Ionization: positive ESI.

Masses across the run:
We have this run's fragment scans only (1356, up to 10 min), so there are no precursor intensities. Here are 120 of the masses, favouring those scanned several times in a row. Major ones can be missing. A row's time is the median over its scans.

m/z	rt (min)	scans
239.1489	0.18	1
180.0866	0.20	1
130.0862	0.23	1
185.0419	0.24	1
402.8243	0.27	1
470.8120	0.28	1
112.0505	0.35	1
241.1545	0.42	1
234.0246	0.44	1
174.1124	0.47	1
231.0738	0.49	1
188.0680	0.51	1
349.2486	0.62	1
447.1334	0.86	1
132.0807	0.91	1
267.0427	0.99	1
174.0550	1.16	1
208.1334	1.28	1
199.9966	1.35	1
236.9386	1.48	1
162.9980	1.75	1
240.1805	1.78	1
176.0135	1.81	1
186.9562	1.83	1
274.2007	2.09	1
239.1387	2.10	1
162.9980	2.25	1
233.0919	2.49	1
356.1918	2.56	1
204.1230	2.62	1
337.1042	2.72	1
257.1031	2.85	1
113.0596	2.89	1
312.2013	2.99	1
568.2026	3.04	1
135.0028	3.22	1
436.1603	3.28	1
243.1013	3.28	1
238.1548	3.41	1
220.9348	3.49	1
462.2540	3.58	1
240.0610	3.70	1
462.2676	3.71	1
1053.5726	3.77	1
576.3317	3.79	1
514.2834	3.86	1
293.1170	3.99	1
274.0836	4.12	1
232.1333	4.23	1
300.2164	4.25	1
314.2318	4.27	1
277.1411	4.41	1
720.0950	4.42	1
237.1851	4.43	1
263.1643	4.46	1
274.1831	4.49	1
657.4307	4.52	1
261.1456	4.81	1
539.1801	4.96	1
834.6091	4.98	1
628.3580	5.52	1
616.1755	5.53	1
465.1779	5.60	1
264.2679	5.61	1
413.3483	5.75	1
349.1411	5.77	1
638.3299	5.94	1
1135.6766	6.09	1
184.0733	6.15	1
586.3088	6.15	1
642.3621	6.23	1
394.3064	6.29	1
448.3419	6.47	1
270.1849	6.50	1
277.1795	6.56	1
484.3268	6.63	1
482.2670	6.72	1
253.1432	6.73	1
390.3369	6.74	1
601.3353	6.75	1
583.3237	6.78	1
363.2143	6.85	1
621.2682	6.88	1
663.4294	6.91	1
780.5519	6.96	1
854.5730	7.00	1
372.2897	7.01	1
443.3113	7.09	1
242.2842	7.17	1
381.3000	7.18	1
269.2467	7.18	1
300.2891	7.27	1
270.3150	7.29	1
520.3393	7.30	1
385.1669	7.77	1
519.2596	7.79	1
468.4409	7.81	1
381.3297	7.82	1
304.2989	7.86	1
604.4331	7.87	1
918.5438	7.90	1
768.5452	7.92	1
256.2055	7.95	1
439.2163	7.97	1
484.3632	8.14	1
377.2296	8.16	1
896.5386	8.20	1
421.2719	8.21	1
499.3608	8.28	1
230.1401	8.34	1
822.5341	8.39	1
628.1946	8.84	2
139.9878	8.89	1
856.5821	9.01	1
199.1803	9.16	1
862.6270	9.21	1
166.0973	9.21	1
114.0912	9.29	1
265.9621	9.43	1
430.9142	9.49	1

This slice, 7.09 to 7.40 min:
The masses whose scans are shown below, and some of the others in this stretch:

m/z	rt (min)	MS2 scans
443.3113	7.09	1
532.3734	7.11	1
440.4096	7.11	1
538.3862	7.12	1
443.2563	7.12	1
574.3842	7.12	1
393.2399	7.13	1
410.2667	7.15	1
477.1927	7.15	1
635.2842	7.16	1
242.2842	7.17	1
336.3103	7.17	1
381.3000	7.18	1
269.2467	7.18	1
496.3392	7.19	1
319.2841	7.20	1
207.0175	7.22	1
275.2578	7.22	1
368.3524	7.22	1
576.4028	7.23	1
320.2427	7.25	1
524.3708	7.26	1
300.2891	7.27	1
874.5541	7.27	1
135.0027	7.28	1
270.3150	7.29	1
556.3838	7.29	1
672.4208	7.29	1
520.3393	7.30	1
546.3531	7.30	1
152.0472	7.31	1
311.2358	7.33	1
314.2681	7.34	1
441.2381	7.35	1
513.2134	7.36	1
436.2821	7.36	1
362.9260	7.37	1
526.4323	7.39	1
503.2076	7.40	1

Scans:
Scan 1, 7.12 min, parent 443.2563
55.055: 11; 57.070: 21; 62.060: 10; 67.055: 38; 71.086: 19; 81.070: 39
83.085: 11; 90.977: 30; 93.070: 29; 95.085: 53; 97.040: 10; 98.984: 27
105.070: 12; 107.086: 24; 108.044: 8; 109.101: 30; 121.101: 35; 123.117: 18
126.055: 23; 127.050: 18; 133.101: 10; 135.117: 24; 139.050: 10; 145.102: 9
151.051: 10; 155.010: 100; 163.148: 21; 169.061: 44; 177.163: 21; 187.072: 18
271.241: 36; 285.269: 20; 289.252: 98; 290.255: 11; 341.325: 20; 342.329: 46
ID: By mass alone: 163.148 C12H19+, 145.102 C11H13+, 139.050 C6H7N2O2+, 135.117 C10H15+, 133.101 C10H13+, 127.050 C5H7N2O2+, 126.055 C6H8NO2+, 123.117 C9H15+, 121.101 C9H13+, 109.101 C8H13+, 108.044 C6H6NO+, 107.086 C8H11+, 105.070 C8H9+, 97.040 C4H5N2O+, 95.085 C7H11+, 93.070 C7H9+, 83.085 C6H11+, 81.070 C6H9+, 71.086 C5H11+, 67.055 C5H7+, 62.060 C2H8NO+, 57.070 C4H9+, 55.055 C4H7+. Ranked ion formulas (unconfirmed): C23H40O6P+, score 0.42. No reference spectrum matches.

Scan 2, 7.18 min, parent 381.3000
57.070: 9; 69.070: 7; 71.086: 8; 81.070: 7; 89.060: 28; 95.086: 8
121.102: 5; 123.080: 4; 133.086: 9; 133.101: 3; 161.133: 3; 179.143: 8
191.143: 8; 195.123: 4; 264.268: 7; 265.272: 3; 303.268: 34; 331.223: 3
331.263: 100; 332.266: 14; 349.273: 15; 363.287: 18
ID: Composition C23H41O4+; not identified further.
Peaks: 57.070 = C4H9+; 69.070 = C5H9+; 71.086 = C5H11+; 81.070 = C6H9+; 95.086 = C7H11+; 121.102 = C9H13+; 179.143 = C12H19O+; 191.143 = C13H19O+; 303.268 = C21H35O+ loss of C2H6O3; 331.263 = C22H35O2+; 349.273 = C22H37O3+ loss of CH4O

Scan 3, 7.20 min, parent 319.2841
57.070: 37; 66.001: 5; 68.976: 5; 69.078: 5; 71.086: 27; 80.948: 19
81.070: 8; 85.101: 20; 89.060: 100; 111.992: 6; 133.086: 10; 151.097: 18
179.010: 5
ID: C18H38O4, seen as [M+H]+. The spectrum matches Triethylene Glycol Monododecyl Ether, CCCCCCCCCCCCOCCOCCOCCO (MSI level 2). Branching and double-bond position are not determined by this spectrum.
Peaks: 57.070 = C4H9+; 71.086 = C5H11+; 85.101 = C6H13+; 151.097 = C6H15O4+

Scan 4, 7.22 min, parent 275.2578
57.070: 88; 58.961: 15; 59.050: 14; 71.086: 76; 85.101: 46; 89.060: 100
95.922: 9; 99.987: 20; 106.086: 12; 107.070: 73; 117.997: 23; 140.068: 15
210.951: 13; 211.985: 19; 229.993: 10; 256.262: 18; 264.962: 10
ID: Tentatively 2-(2-dodecoxyethoxy)ethanol, CCCCCCCCCCCCOCCOCCO or a related isomer (C16H34O3, [M+H]+).
Peaks: 57.070 = C4H9+; 59.050 = C3H7O+; 71.086 = C5H11+; 85.101 = C6H13+; 107.070 = C4H11O3+

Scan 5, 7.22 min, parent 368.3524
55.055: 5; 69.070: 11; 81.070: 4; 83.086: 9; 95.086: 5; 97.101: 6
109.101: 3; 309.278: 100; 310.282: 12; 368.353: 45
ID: Tentatively the lipid FA 18:1 ester of choline (C23H46NO2, [M]+).
Peaks: 55.055 = C4H7+; 69.070 = C5H9+; 81.070 = C6H9+; 83.086 = C6H11+; 95.086 = C7H11+; 97.101 = C7H13+; 309.278 = C20H37O2+ loss of C3H9N; 368.353 = precursor

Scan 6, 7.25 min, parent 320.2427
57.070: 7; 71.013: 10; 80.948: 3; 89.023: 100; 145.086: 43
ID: [M+NH4]+ of C16H30O5; best candidate, uncertain: dibutyl 2-butoxybutanedioate, CCCCOC(=O)CC(OCCCC)C(=O)OCCCC.
Peaks: 57.070 = C4H9+; 71.013 = C3H3O2+; 89.023 = C3H5O3+; 145.086 = C7H13O3+
Structure candidates for C16H30O5 [M+NH4]+, most likely first: dibutyl 2-butoxybutanedioate, CCCCOC(=O)CC(OCCCC)C(=O)OCCCC (0.54); bis(2-methylpropyl) 2-(2-methylpropoxy)butanedioate, CC(C)COC(=O)CC(OCC(C)C)C(=O)OCC(C)C (0.15); bis(2-methylpropyl) 2-butoxybutanedioate, CCCCOC(CC(=O)OCC(C)C)C(=O)OCC(C)C (0.04); not listed (0.27)

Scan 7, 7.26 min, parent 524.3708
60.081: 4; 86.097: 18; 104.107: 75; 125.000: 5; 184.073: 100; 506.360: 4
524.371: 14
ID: Fragments are those of a lysophosphatidylcholine. Mass fits LPC 18:0, C26H54NO7P, as [M+H]+.
Peaks: 60.081 = C3H10N+; 86.097 = C5H12N+; 104.107 = C5H14NO+; 125.000 = C2H6O4P+; 184.073 = C5H15NO4P+; 524.371 = precursor

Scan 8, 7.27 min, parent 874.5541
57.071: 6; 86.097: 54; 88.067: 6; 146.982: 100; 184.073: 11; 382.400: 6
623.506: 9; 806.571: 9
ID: By mass alone: 86.097 C5H12N+, 57.071 C4H9+. No formula scored well. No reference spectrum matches.

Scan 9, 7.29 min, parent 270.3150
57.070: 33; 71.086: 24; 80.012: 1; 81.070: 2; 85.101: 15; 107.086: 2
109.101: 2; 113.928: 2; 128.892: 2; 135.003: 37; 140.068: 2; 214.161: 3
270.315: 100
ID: Composition C18H40N+; not identified further. Likely class: Organonitrogen compounds.
Peaks: 57.070 = C4H9+; 71.086 = C5H11+; 85.101 = C6H13+; 270.315 = precursor

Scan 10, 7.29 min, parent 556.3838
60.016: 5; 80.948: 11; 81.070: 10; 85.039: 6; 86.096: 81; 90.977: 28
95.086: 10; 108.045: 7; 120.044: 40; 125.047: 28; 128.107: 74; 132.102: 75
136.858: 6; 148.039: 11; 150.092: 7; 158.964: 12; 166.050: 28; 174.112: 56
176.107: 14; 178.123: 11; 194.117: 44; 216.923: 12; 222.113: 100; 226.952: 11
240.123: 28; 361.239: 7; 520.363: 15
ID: Precursor loses 2 H2O to 520.363. Ranked ion formulas (unconfirmed): C30H54NO8+, score 0.69. Under C30H54NO8+: fragments: 520.363 C30H50NO6+, 240.123 C12H18NO4+, 222.113 C12H16NO3+, 194.117 C11H16NO2+, 178.123 C11H16NO+, 176.107 C11H14NO+, 174.112 C8H16NO3+, 166.050 C8H8NO3+, 148.039 C8H6NO2+, 132.102 C6H14NO2+, 128.107 C7H14NO+, 120.044 C7H6NO+, 108.045 C6H6NO+, 95.086 C7H11+, 86.096 C5H12N+, 81.070 C6H9+. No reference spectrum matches.

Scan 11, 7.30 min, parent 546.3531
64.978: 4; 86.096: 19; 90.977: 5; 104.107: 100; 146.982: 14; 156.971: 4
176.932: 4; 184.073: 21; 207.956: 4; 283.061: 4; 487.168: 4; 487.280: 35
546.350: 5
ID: Elutes with scan 7, and the two masses fit one molecule, C26H54NO7P, as [M+H]+ there and [M+Na]+ here. That would make the ion C26H54NNaO7P+.
Peaks: 86.096 = C5H12N+; 104.107 = C5H14NO+; 146.982 = C2H5NaO4P+; 487.280 = C23H45NaO7P+ loss of C3H9N; 546.350 = precursor

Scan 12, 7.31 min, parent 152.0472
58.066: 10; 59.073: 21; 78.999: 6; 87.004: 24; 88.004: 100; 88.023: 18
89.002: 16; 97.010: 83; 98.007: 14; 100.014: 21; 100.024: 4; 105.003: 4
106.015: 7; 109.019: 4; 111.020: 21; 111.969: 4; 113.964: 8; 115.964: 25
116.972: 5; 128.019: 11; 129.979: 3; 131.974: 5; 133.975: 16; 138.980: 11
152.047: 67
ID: Best ion formula, uncertain: C6H11KNO+. Another ion of the same compound would help confirm this. Some main peaks are unassigned, so the spectrum may be mixed.

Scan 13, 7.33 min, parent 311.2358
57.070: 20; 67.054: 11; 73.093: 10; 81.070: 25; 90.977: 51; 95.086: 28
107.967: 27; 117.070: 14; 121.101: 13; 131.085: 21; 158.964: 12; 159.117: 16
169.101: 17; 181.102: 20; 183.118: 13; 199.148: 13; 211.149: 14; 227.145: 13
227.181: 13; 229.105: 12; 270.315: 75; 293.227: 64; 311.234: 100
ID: Precursor loses H2O to 293.227. By mass alone: 169.101 C13H13+, 159.117 C12H15+, 131.085 C10H11+, 121.101 C9H13+, 117.070 C9H9+, 95.086 C7H11+, 81.070 C6H9+, 67.054 C5H7+, 57.070 C4H9+. No formula scored well. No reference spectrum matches.

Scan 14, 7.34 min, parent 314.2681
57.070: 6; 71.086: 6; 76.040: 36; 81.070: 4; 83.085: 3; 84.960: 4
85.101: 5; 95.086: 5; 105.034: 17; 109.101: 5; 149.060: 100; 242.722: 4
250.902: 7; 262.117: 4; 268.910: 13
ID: Composition C18H36NO3+; not identified further.

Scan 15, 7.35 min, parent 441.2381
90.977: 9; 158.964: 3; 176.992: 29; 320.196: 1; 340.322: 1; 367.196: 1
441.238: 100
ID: Tentatively CPA(18:1(9Z)/0:0), CCCCCCCCC=CCCCCCCCC(=O)OCC1COP(=O)(O)O1 or a related isomer (C21H39O6P, [M+Na]+). This scan alone may not settle the call.
Peaks: 176.992 = C3H7NaO5P+; 441.238 = precursor

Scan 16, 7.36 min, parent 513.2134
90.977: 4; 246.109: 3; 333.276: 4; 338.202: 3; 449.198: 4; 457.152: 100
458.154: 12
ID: Best ion formula, uncertain: C23H40NaO7P2+. Another ion of the same compound would help confirm this.
Peaks: 457.152 = C19H32NaO7P2+ loss of C4H8

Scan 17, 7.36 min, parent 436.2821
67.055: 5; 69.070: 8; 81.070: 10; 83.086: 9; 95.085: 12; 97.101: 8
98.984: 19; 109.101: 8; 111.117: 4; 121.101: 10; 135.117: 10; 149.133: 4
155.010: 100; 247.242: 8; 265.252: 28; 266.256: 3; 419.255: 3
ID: Appears at about the same time as scan 15, and together they fit one molecule, C21H39O6P, as [M+Na]+ there and [M+NH4]+ here. So this ion is probably C21H43NO6P+.
Peaks: 67.055 = C5H7+; 69.070 = C5H9+; 81.070 = C6H9+; 83.086 = C6H11+; 95.085 = C7H11+; 97.101 = C7H13+; 98.984 = H4O4P+; 109.101 = C8H13+; 121.101 = C9H13+; 135.117 = C10H15+; 149.133 = C11H17+; 155.010 = C3H8O5P+; 247.242 = C18H31+; 265.252 = C18H33O+

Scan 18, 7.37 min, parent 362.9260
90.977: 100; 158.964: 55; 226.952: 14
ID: Reads as salt cluster ion.

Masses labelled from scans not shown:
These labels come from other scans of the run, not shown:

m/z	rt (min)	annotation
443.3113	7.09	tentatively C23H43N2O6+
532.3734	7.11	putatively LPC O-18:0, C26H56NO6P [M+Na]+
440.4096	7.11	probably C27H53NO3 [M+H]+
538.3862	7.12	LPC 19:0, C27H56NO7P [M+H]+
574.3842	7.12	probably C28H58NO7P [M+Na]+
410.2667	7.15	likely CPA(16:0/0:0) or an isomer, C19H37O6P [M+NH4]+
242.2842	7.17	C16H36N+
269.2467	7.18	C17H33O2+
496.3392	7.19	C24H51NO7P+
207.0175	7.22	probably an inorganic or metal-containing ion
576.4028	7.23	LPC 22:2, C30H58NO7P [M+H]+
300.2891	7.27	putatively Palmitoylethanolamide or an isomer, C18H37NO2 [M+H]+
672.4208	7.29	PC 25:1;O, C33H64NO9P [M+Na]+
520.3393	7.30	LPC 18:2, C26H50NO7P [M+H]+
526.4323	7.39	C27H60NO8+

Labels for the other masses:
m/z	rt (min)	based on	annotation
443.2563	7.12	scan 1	unknown
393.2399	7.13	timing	probably [M+H]+ of the molecule that gives 410.2667 (likely CPA(16:0/0:0) or an isomer)
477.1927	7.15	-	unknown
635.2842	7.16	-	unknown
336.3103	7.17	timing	probably [M+NH4]+ of the molecule that gives 319.2841 (putatively Triethylene Glycol Monododecyl Ether or an isomer), usually a lab contaminant
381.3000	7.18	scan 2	C23H41O4+
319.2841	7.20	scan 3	putatively Triethylene Glycol Monododecyl Ether or an isomer, C18H38O4 [M+H]+, usually a lab contaminant
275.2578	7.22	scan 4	tentatively 2-(2-dodecoxyethoxy)ethanol or an isomer, C16H34O3 [M+H]+, usually a lab contaminant
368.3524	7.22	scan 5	tentatively FA 18:1 ester of choline, C23H46NO2 [M]+
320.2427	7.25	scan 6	tentatively dibutyl 2-butoxybutanedioate, C16H30O5 [M+NH4]+, usually a lab contaminant
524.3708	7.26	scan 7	LPC 18:0, C26H54NO7P [M+H]+
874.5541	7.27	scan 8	unknown
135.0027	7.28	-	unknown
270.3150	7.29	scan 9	C18H40N+
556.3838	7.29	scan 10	unknown
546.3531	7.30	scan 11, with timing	probably [M+Na]+ of the molecule that gives 524.3708 (LPC 18:0)
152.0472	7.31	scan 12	tentatively C6H11KNO+ (the spectrum may be mixed)
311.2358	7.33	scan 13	unknown
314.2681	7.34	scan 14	probably C18H36NO3+
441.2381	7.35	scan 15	tentatively CPA(18:1(9Z)/0:0) or an isomer, C21H39O6P [M+Na]+
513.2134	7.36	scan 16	tentatively C23H40NaO7P2+
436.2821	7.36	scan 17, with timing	probably [M+NH4]+ of the molecule that gives 441.2381 (tentatively CPA(18:1(9Z)/0:0) or an isomer)
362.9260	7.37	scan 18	probably a salt cluster ion
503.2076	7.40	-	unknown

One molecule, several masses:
- At 7.15 min, 2 masses probably come from one molecule, likely CPA(16:0/0:0) or an isomer (C19H37O6P): 410.2667 [M+NH4]+ and 393.2399 [M+H]+.
- At 7.20 min, 2 masses probably come from one molecule, putatively Triethylene Glycol Monododecyl Ether or an isomer (C18H38O4), usually a lab contaminant: 319.2841 [M+H]+ and 336.3103 [M+NH4]+.
- At 7.26 min, 2 masses probably come from one molecule, LPC 18:0 (C26H54NO7P): 524.3708 [M+H]+ and 546.3531 [M+Na]+.
- At 7.35 min, 2 masses probably come from one molecule, tentatively CPA(18:1(9Z)/0:0) or an isomer (C21H39O6P): 441.2381 [M+Na]+ and 436.2821 [M+NH4]+.